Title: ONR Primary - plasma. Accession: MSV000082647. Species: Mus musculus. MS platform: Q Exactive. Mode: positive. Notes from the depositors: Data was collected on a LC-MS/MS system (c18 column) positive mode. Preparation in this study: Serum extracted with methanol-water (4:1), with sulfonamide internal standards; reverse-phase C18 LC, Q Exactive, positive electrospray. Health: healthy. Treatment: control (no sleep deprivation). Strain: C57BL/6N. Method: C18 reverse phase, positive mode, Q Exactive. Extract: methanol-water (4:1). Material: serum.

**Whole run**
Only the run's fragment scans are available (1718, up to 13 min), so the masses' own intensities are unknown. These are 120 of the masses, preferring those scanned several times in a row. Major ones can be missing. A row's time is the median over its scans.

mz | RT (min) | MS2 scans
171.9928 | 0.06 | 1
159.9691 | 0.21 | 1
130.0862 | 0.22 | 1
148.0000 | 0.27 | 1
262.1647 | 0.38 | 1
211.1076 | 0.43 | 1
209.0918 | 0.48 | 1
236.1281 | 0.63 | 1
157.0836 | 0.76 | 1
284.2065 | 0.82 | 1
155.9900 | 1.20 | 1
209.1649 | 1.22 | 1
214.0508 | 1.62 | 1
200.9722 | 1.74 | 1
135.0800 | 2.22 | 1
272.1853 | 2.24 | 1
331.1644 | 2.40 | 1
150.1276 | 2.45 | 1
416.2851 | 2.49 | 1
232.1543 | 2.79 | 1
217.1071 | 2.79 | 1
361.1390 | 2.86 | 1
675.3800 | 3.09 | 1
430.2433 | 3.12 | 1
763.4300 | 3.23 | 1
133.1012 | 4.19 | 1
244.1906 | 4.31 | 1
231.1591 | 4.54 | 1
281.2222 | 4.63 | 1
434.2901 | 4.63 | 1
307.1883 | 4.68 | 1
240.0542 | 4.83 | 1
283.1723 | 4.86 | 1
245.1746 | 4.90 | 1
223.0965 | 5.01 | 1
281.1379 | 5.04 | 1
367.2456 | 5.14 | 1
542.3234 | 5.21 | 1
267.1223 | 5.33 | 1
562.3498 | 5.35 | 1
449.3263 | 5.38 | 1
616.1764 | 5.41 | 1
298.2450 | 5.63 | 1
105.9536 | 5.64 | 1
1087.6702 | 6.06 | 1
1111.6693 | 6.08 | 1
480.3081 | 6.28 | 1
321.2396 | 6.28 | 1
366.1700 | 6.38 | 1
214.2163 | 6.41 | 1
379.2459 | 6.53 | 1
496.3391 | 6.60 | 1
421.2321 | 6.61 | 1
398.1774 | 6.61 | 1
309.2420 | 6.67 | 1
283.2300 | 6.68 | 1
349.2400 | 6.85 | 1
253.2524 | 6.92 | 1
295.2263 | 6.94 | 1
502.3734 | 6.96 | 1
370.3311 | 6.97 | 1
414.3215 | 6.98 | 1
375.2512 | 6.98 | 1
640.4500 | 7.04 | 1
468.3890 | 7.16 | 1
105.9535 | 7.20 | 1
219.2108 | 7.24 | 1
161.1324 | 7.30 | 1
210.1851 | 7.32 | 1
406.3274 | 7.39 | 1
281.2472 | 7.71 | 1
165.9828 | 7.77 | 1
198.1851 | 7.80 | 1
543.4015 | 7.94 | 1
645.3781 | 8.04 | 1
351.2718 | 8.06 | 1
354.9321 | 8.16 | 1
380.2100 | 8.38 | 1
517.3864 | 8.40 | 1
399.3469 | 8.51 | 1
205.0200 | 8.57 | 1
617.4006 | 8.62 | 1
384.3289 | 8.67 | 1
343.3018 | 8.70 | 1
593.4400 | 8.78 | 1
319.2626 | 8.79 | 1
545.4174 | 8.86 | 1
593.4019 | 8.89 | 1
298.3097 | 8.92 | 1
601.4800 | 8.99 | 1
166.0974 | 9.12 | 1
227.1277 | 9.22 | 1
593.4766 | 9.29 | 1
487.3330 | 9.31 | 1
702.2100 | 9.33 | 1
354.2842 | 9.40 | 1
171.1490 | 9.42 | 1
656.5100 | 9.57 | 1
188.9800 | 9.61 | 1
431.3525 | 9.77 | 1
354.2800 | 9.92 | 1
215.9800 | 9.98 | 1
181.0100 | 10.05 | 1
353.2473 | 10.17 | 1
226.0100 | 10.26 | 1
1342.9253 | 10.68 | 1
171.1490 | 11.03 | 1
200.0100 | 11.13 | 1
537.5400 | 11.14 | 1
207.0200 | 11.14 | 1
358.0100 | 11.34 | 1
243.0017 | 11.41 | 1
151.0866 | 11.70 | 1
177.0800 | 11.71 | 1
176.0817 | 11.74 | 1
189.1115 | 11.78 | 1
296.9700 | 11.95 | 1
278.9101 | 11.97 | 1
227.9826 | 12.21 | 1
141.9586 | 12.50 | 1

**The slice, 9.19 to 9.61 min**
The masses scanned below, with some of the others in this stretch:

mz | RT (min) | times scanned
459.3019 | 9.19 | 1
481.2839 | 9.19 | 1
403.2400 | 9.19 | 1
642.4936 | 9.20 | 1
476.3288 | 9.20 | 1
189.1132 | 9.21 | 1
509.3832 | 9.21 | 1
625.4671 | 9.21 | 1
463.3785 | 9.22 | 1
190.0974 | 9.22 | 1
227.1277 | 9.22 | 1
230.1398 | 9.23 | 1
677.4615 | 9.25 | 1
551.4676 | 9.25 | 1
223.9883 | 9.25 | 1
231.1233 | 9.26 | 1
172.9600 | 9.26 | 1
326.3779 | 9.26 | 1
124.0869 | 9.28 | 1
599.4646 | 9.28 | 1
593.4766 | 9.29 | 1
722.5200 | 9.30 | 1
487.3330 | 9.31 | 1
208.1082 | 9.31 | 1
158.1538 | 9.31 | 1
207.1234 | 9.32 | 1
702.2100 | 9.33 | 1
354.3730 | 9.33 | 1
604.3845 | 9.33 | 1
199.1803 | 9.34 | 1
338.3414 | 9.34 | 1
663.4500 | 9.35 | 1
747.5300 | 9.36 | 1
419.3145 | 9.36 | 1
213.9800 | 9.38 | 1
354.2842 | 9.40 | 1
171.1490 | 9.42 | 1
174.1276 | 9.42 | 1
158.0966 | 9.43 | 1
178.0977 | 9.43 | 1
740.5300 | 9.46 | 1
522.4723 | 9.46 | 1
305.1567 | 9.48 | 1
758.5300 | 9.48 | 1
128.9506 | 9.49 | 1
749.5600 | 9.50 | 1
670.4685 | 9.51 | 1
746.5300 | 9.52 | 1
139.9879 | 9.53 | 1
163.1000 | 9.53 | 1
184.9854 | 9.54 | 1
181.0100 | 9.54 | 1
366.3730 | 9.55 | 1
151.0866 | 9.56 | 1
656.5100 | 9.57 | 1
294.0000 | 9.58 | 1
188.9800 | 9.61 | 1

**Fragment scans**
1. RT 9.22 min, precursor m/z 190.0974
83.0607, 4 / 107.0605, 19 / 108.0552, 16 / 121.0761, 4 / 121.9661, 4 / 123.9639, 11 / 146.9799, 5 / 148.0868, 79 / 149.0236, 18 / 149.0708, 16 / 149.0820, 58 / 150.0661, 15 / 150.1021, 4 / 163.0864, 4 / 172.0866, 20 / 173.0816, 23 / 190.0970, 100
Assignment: Likely formula C10H11N3O ([M+H]+, ion C10H12N3O+).
Ranked candidates for C10H11N3O [M+H]+:
- 10% Cc1cc(C)n2c(=O)cc(C)nc2n1 (in silico)
- 90% something else
Annotated peaks:
- 190.0970 C10H12N3O+ (precursor)
- 172.0866 C10H10N3+
- 163.0864 C9H11N2O+
- 150.0661 C7H8N3O+
- 149.0708 C8H9N2O+
- 148.0868 C8H10N3+
- 121.0761 C7H9N2+
- 108.0552 C5H6N3+
- 107.0605 C6H7N2+
- 83.0607 C4H7N2+

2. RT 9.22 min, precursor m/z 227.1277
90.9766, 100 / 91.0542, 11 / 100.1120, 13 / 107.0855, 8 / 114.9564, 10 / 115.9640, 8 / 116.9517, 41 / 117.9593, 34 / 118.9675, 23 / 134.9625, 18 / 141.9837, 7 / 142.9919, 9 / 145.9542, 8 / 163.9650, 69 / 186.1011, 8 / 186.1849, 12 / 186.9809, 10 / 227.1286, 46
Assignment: Best ion formula, uncertain: C12H19O4+. May be an in-source fragment. Much of the strong signal is not assigned to this ion.

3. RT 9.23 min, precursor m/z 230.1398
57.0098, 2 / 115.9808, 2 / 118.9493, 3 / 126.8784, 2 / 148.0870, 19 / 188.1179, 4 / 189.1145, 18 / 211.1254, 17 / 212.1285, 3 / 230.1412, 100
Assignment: Ion formula C12H16N5+; adduct and structure open. A better scan would help confirm this.
Annotated peaks:
- 230.1412 C12H16N5+ (precursor)
- 189.1145 C10H13N4+
- 188.1179 C11H14N3+
- 148.0870 C8H10N3+

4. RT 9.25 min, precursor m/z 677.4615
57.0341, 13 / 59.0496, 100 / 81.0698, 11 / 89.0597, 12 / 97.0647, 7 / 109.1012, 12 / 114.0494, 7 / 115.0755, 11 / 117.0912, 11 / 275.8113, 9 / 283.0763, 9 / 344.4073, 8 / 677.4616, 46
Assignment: Likely formula C37H66O9 ([M+Na]+, ion C37H66NaO9+). A better scan would help confirm this.
Annotated peaks:
- 677.4616 C37H66NaO9+ (precursor)
- 117.0912 C6H13O2+
- 115.0755 C6H11O2+
- 109.1012 C8H13+
- 97.0647 C6H9O+
- 81.0698 C6H9+
- 59.0496 C3H7O+
- 57.0341 C3H5O+

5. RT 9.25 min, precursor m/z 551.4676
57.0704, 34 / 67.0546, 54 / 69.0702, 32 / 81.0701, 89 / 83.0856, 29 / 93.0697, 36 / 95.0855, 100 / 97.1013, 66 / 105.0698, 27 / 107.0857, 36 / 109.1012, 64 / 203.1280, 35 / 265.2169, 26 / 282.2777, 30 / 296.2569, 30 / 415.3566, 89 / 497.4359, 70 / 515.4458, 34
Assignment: Precursor loses 2 H2O to 515.4458, 3 H2O to 497.4359. Candidate ion formulas, none certain: C34H63O5+, score 0.60. Assuming C34H63O5+: assigned product ions: 515.4458 C34H59O3+, 497.4359 C34H57O2+, 265.2169 C17H29O2+, 203.1280 C10H19O4+, 109.1012 C8H13+, 107.0857 C8H11+, 105.0698 C8H9+, 97.1013 C7H13+, 95.0855 C7H11+, 93.0697 C7H9+, 83.0856 C6H11+, 81.0701 C6H9+, 69.0702 C5H9+, 67.0546 C5H7+, 57.0704 C4H9+.

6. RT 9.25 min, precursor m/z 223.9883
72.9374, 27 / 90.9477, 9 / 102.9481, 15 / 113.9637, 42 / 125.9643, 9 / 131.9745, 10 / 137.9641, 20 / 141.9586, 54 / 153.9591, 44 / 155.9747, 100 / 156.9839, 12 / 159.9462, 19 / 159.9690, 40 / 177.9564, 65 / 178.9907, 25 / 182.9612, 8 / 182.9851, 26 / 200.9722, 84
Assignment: Reads as inorganic or metal-containing ion.

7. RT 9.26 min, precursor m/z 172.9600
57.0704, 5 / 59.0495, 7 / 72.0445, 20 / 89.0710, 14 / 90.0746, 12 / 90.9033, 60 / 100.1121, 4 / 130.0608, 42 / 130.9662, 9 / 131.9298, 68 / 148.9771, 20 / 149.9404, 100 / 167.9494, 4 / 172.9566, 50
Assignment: Reads as inorganic or metal-containing ion. A better scan would help confirm this.

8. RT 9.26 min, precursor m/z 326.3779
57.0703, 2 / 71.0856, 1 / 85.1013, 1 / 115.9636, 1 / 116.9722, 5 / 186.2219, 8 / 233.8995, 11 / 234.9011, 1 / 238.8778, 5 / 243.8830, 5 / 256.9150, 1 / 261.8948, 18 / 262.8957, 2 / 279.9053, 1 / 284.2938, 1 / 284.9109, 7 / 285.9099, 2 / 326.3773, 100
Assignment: Best ion formula, uncertain: C22H48N+.

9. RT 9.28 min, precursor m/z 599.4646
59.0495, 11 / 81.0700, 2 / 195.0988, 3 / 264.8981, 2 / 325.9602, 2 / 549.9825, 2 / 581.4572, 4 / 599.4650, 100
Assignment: Small ions: 81.0700 C6H9+, 59.0495 C3H7O+.

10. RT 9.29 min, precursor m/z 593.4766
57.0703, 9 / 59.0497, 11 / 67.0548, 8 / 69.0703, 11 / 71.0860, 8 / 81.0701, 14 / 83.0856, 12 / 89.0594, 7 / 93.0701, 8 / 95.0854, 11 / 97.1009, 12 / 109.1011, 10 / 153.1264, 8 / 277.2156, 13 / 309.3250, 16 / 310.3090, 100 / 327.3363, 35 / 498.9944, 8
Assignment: Small ions: 109.1011 C8H13+, 97.1009 C7H13+, 95.0854 C7H11+, 93.0701 C7H9+, 89.0594 C4H9O2+, 83.0856 C6H11+, 81.0701 C6H9+, 71.0860 C5H11+, 69.0703 C5H9+, 67.0548 C5H7+, 59.0497 C3H7O+, 57.0703 C4H9+.

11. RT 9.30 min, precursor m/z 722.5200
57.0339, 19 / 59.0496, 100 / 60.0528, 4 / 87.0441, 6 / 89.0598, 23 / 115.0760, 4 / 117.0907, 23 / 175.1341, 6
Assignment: Candidate ion formulas, none certain: C41H72NO9+, score 0.85. If right, neutral C41H71NO9, [M+H]+. Assuming C41H72NO9+: peaks explained: 117.0907 C6H13O2+, 115.0760 C6H11O2+, 87.0441 C4H7O2+, 59.0496 C3H7O+, 57.0339 C3H5O+.

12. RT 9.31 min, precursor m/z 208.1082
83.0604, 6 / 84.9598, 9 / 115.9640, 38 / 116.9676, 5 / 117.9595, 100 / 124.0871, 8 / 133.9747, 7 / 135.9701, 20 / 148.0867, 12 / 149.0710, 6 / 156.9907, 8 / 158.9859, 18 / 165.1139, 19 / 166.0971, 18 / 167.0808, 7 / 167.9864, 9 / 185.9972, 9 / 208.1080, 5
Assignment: Best ion formula, uncertain: C10H14N3O2+. Another ion of the same compound would help confirm this. Much of the strong signal is not assigned to this ion.

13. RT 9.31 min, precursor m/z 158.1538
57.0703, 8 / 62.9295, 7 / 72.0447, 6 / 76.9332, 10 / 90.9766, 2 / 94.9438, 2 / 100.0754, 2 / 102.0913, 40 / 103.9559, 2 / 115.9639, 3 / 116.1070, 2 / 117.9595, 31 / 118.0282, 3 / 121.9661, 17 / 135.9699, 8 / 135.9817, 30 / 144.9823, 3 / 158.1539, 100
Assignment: Likely formula C9H19NO ([M+H]+, ion C9H20NO+).

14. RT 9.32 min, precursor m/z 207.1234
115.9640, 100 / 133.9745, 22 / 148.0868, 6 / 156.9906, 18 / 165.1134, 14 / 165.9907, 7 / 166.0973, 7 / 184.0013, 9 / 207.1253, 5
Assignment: Best ion formula, uncertain: C10H15N4O+. Another ion of the same compound would help confirm this. Much of the strong signal is not assigned to this ion.

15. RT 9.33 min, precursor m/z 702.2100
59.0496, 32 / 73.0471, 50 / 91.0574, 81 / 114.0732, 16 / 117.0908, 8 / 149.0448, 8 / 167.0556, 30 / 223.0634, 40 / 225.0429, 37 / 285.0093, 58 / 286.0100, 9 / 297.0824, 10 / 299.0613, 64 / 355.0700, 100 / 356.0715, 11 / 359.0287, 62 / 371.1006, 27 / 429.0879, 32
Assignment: Reads as siloxane background ion.

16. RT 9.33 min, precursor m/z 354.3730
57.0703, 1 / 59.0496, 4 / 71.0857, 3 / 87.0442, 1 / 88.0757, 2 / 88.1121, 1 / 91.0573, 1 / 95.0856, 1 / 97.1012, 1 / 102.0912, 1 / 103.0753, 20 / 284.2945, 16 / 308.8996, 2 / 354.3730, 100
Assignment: Ion formula C23H48NO+; adduct and structure open.
Annotated peaks:
- 354.3730 C23H48NO+ (precursor)
- 284.2945 C18H38NO+
- 102.0912 C5H12NO+
- 97.1012 C7H13+
- 95.0856 C7H11+
- 88.1121 C5H14N+
- 88.0757 C4H10NO+
- 71.0857 C5H11+
- 59.0496 C3H7O+
- 57.0703 C4H9+

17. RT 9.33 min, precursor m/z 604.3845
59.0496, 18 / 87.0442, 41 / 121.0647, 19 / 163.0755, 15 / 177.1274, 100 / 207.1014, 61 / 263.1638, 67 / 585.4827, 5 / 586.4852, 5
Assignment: Likely Cc1cc(CCC(=O)OCCOCCOCCOC(=O)CCc2cc(C)c(O)c(C(C)(C)C)c2)cc(C(C)(C)C)c1O (C34H50O8, [M+NH4]+). Class: Benzene and substituted derivatives.
Ranked candidates for C34H50O8 [M+NH4]+:
- 84% Cc1cc(CCC(=O)OCCOCCOCCOC(=O)CCc2cc(C)c(O)c(C(C)(C)C)c2)cc(C(C)(C)C)c1O
- 16% something else
Annotated peaks:
- 263.1638 C16H23O3+
- 207.1014 C12H15O3+
- 177.1274 C12H17O+
- 163.0755 C10H11O2+
- 121.0647 C8H9O+
- 87.0442 C4H7O2+
- 59.0496 C3H7O+

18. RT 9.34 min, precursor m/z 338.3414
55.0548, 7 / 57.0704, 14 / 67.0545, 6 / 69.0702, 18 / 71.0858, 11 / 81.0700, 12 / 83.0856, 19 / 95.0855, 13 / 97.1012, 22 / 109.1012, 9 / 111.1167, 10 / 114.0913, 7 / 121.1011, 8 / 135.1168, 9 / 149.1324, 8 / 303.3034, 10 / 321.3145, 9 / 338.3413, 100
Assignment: Likely formula C22H43NO ([M+H]+, ion C22H44NO+). Class: Fatty Acyls.
Annotated peaks:
- 338.3413 C22H44NO+ (precursor)
- 321.3145 C22H41O+
- 303.3034 C22H39+
- 149.1324 C11H17+
- 135.1168 C10H15+
- 121.1011 C9H13+
- 114.0913 C6H12NO+
- 111.1167 C8H15+
- 109.1012 C8H13+
- 97.1012 C7H13+
- 95.0855 C7H11+
- 83.0856 C6H11+
- 81.0700 C6H9+
- 71.0858 C5H11+
- 69.0702 C5H9+
- 67.0545 C5H7+
- 57.0704 C4H9+
- 55.0548 C4H7+

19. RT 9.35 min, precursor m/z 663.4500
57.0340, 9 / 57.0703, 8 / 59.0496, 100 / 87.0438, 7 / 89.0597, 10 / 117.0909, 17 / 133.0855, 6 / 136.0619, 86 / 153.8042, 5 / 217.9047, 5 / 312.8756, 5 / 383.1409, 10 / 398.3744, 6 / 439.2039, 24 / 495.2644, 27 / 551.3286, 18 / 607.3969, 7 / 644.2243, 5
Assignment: Small ions: 136.0619 C5H6N5+, 117.0909 C6H13O2+, 89.0597 C4H9O2+, 87.0438 C4H7O2+, 59.0496 C3H7O+, 57.0703 C4H9+, 57.0340 C3H5O+. Commonly read as 136.0619 (protonated adenine), though other structures fit.

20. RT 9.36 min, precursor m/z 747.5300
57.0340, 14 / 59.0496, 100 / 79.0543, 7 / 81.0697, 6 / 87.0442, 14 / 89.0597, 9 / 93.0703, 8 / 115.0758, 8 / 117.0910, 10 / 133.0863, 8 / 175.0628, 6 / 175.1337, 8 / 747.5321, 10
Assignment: Small ions: 133.0863 C6H13O3+, 117.0910 C6H13O2+, 115.0758 C6H11O2+, 93.0703 C7H9+, 89.0597 C4H9O2+, 87.0442 C4H7O2+, 81.0697 C6H9+, 79.0543 C6H7+, 59.0496 C3H7O+, 57.0340 C3H5O+. Candidate ion formulas, none certain: C46H71N2O6+, score 0.19.

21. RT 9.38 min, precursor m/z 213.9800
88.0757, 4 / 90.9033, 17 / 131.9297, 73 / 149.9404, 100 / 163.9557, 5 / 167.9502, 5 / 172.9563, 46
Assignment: Reads as inorganic or metal-containing ion.

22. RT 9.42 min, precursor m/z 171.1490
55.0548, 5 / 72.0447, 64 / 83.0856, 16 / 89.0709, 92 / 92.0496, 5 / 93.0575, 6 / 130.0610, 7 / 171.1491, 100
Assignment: [M+H]+ of C9H18N2O; best candidate, uncertain: 3-Cyclohexyl-1,1-dimethylurea, CN(C)C(=O)NC1CCCCC1.
Ranked candidates for C9H18N2O [M+H]+:
- 58% 3-Cyclohexyl-1,1-dimethylurea, CN(C)C(=O)NC1CCCCC1
- 42% something else
Annotated peaks:
- 171.1491 C9H19N2O+ (precursor)
- 92.0496 C6H6N+
- 89.0709 C3H9N2O+
- 83.0856 C6H11+
- 72.0447 C3H6NO+
- 55.0548 C4H7+

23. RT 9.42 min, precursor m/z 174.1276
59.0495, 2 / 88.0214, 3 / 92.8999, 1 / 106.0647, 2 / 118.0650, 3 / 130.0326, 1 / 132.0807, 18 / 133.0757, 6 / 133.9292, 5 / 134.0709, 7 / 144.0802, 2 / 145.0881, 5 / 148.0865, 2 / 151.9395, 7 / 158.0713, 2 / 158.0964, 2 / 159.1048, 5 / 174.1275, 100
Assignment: [M+H]+ of C12H15N; best candidate, uncertain: 2,2,4-Trimethyl-1,2-dihydroquinoline, CC1=CC(C)(C)Nc2ccccc21.
Ranked candidates for C12H15N [M+H]+:
- 62% 2,2,4-Trimethyl-1,2-dihydroquinoline, CC1=CC(C)(C)Nc2ccccc21
- 38% something else
Annotated peaks:
- 174.1275 C12H16N+ (precursor)
- 159.1048 C11H13N+•
- 158.0964 C11H12N+
- 145.0881 C10H11N+•
- 144.0802 C10H10N+
- 132.0807 C9H10N+
- 118.0650 C8H8N+
- 106.0647 C7H8N+

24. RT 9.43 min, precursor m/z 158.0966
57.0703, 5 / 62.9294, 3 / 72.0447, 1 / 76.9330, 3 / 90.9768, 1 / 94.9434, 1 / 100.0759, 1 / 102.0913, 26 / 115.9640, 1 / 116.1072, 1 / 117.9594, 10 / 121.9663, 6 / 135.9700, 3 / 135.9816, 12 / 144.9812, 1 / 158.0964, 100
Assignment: Unknown.

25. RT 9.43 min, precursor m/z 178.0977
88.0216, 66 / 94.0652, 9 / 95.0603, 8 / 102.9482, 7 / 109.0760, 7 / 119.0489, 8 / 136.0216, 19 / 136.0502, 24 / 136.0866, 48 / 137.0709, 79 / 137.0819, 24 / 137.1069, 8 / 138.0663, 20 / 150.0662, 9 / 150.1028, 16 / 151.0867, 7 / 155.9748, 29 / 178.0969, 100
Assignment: Best ion formula, uncertain: C9H12N3O+.
Annotated peaks:
- 178.0969 C9H12N3O+ (precursor)
- 151.0867 C8H11N2O+
- 150.1028 C8H12N3+
- 150.0662 C7H8N3O+
- 138.0663 C6H8N3O+
- 137.0709 C7H9N2O+
- 136.0866 C7H10N3+
- 136.0502 C6H6N3O+
- 119.0489 C8H7O+
- 109.0760 C6H9N2+
- 95.0603 C5H7N2+
- 94.0652 C6H8N+

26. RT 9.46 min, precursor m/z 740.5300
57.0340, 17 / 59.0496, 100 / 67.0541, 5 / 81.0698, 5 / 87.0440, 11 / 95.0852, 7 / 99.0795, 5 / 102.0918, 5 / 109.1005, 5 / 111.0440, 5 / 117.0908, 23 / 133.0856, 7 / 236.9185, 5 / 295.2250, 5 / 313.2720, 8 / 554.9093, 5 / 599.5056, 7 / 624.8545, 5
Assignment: Small ions: 117.0908 C6H13O2+, 111.0440 C6H7O2+, 95.0852 C7H11+, 87.0440 C4H7O2+, 81.0698 C6H9+, 59.0496 C3H7O+, 57.0340 C3H5O+.

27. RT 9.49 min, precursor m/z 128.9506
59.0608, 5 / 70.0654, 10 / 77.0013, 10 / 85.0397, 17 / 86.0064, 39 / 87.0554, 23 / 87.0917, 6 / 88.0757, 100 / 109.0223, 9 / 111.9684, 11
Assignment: Unassigned.

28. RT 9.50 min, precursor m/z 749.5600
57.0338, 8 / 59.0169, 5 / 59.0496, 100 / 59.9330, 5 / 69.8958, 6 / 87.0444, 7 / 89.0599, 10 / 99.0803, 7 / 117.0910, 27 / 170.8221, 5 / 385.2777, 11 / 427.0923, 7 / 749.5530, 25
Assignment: Small ions: 117.0910 C6H13O2+, 99.0803 C6H11O+, 89.0599 C4H9O2+, 87.0444 C4H7O2+, 59.0496 C3H7O+, 57.0338 C3H5O+.

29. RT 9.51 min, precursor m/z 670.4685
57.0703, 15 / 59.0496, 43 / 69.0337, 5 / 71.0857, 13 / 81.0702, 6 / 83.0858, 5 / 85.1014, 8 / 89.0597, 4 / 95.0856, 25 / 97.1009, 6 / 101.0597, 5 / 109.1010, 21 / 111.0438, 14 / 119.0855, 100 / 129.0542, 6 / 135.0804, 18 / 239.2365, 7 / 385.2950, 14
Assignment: Likely formula C40H60O7 ([M+NH4]+, ion C40H64NO7+). A better scan would help confirm this.
Annotated peaks:
- 385.2950 C22H41O5+
- 239.2365 C16H31O+
- 135.0804 C9H11O+
- 129.0542 C6H9O3+
- 119.0855 C9H11+
- 111.0438 C6H7O2+
- 109.1010 C8H13+
- 101.0597 C5H9O2+
- 97.1009 C7H13+
- 95.0856 C7H11+
- 85.1014 C6H13+
- 83.0858 C6H11+
- 81.0702 C6H9+
- 71.0857 C5H11+
- 69.0337 C4H5O+
- 59.0496 C3H7O+
- 57.0703 C4H9+

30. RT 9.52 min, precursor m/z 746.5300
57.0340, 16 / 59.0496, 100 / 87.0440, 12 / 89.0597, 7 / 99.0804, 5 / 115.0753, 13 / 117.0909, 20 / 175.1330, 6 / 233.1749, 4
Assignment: Small ions: 117.0909 C6H13O2+, 115.0753 C6H11O2+, 99.0804 C6H11O+, 89.0597 C4H9O2+, 87.0440 C4H7O2+, 59.0496 C3H7O+, 57.0340 C3H5O+. Candidate ion formulas, none certain: C40H77NO9P+, score 0.17.

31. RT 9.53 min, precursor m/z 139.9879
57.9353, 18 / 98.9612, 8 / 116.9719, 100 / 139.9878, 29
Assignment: Reads as inorganic or metal-containing ion. A better scan would help confirm this.

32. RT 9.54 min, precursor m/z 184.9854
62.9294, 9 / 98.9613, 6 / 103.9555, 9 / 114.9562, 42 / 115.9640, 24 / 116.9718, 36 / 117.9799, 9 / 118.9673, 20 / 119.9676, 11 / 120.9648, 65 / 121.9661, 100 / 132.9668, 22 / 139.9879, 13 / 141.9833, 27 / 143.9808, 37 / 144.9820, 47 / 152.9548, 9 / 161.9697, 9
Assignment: Reads as inorganic or metal-containing ion.

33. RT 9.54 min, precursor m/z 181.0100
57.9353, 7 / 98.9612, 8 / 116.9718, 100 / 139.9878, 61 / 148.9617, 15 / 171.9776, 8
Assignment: Reads as inorganic or metal-containing ion.

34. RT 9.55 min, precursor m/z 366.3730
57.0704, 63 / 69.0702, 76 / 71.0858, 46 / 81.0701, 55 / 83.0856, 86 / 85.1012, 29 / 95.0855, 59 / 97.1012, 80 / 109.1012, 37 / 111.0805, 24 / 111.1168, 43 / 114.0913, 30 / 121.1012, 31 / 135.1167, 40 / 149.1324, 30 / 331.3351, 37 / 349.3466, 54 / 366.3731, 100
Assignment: Likely formula C24H47NO ([M+H]+, ion C24H48NO+). Class: Fatty Acyls.
Annotated peaks:
- 366.3731 C24H48NO+ (precursor)
- 349.3466 C24H45O+
- 331.3351 C24H43+
- 149.1324 C11H17+
- 135.1167 C10H15+
- 121.1012 C9H13+
- 114.0913 C6H12NO+
- 111.1168 C8H15+
- 111.0805 C7H11O+
- 109.1012 C8H13+
- 97.1012 C7H13+
- 95.0855 C7H11+
- 85.1012 C6H13+
- 83.0856 C6H11+
- 81.0701 C6H9+
- 71.0858 C5H11+
- 69.0702 C5H9+
- 57.0704 C4H9+

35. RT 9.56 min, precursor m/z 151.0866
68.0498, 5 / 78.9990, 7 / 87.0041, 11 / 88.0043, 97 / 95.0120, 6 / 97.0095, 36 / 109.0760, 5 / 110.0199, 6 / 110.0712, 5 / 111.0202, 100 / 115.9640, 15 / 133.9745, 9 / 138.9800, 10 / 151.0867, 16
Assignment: Best ion formula, uncertain: C8H11N2O+. Much of the strong signal is not assigned to this ion.

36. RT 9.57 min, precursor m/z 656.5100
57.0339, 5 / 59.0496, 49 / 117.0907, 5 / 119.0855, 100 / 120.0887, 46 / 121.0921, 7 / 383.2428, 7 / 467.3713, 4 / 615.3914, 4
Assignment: Best ion formula, uncertain: C37H70NO8+.
Annotated peaks:
- 467.3713 C28H51O5+
- 383.2428 C21H35O6+
- 119.0855 C9H11+
- 117.0907 C6H13O2+
- 59.0496 C3H7O+
- 57.0339 C3H5O+

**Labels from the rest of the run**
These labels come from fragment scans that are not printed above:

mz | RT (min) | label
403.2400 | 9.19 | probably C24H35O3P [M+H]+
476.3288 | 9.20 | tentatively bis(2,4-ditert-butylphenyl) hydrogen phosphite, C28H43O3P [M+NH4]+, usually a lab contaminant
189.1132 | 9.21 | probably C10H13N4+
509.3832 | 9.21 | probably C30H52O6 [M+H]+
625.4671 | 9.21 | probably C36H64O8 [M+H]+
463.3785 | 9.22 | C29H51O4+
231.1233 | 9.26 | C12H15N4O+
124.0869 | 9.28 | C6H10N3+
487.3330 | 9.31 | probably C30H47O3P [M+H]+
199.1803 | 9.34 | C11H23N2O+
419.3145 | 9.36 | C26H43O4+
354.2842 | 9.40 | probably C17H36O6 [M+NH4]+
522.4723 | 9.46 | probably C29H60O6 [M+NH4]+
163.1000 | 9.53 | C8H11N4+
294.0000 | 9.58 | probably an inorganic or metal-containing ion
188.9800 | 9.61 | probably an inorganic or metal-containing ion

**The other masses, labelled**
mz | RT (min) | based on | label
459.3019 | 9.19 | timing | probably [M+H]+ of the molecule that gives 476.3288 (C28H43O3P), usually a lab contaminant
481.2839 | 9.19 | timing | probably [M+Na]+ of the molecule that gives 476.3288 (C28H43O3P), usually a lab contaminant
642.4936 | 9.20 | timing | probably [M+NH4]+ of the molecule that gives 625.4671 (C36H64O8)
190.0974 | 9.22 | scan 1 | probably C10H11N3O [M+H]+
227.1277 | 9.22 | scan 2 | tentatively C12H19O4+ (the spectrum may be mixed)
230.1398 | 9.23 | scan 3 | probably C12H16N5+
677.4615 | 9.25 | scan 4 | probably C37H66O9 [M+Na]+
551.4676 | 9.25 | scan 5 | unknown
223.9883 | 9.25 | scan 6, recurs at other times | probably an inorganic or metal-containing ion (perhaps background, or a peak's tail)
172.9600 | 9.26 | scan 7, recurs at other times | probably an inorganic or metal-containing ion (perhaps background, or a peak's tail)
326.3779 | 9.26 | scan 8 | tentatively C22H48N+
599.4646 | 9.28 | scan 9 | unknown
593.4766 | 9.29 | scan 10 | unknown
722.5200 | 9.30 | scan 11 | unknown
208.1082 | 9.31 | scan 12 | tentatively C10H14N3O2+ (the spectrum may be mixed)
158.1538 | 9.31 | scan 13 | probably C9H19NO [M+H]+
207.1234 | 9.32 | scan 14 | tentatively C10H15N4O+ (the spectrum may be mixed)
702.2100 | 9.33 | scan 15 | probably a siloxane background ion
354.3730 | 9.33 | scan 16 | C23H48NO+
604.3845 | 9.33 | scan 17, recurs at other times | likely Cc1cc(CCC(=O)OCCOCCOCCOC(=O)CCc2cc(C)c(O)c(C(C)(C)C)c2)cc(C(C)(C)C)c1O, C34H50O8 [M+NH4]+, usually a lab contaminant (perhaps background, or a peak's tail)
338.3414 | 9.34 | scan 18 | probably C22H43NO [M+H]+
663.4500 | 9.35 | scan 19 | unknown
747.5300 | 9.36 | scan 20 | unknown
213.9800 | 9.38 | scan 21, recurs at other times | probably an inorganic or metal-containing ion (perhaps background, or a peak's tail)
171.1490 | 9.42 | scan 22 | tentatively 3-Cyclohexyl-1,1-dimethylurea, C9H18N2O [M+H]+
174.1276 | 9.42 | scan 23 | tentatively 2,2,4-Trimethyl-1,2-dihydroquinoline, C12H15N [M+H]+, usually a lab contaminant
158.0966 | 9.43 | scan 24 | unknown
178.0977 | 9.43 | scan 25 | tentatively C9H12N3O+
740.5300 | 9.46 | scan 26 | unknown
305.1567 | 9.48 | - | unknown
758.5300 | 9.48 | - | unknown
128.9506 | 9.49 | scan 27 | unknown
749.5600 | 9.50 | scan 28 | unknown
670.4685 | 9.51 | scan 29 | probably C40H60O7 [M+NH4]+
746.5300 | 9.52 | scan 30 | unknown
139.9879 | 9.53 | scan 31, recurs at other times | probably an inorganic or metal-containing ion (perhaps background, or a peak's tail)
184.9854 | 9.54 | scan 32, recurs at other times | probably an inorganic or metal-containing ion (perhaps background, or a peak's tail)
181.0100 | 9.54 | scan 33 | probably an inorganic or metal-containing ion
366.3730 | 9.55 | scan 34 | probably C24H47NO [M+H]+
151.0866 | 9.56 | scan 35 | tentatively C8H11N2O+ (the spectrum may be mixed)
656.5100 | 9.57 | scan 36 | tentatively C37H70NO8+

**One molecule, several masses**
- At 9.20 min, 3 masses probably come from one molecule, tentatively bis(2,4-ditert-butylphenyl) hydrogen phosphite (C28H43O3P), usually a lab contaminant: 476.3288 [M+NH4]+, 459.3019 [M+H]+ and 481.2839 [M+Na]+.
- At 9.21 min, 2 masses probably come from one molecule, C36H64O8: 625.4671 [M+H]+ and 642.4936 [M+NH4]+.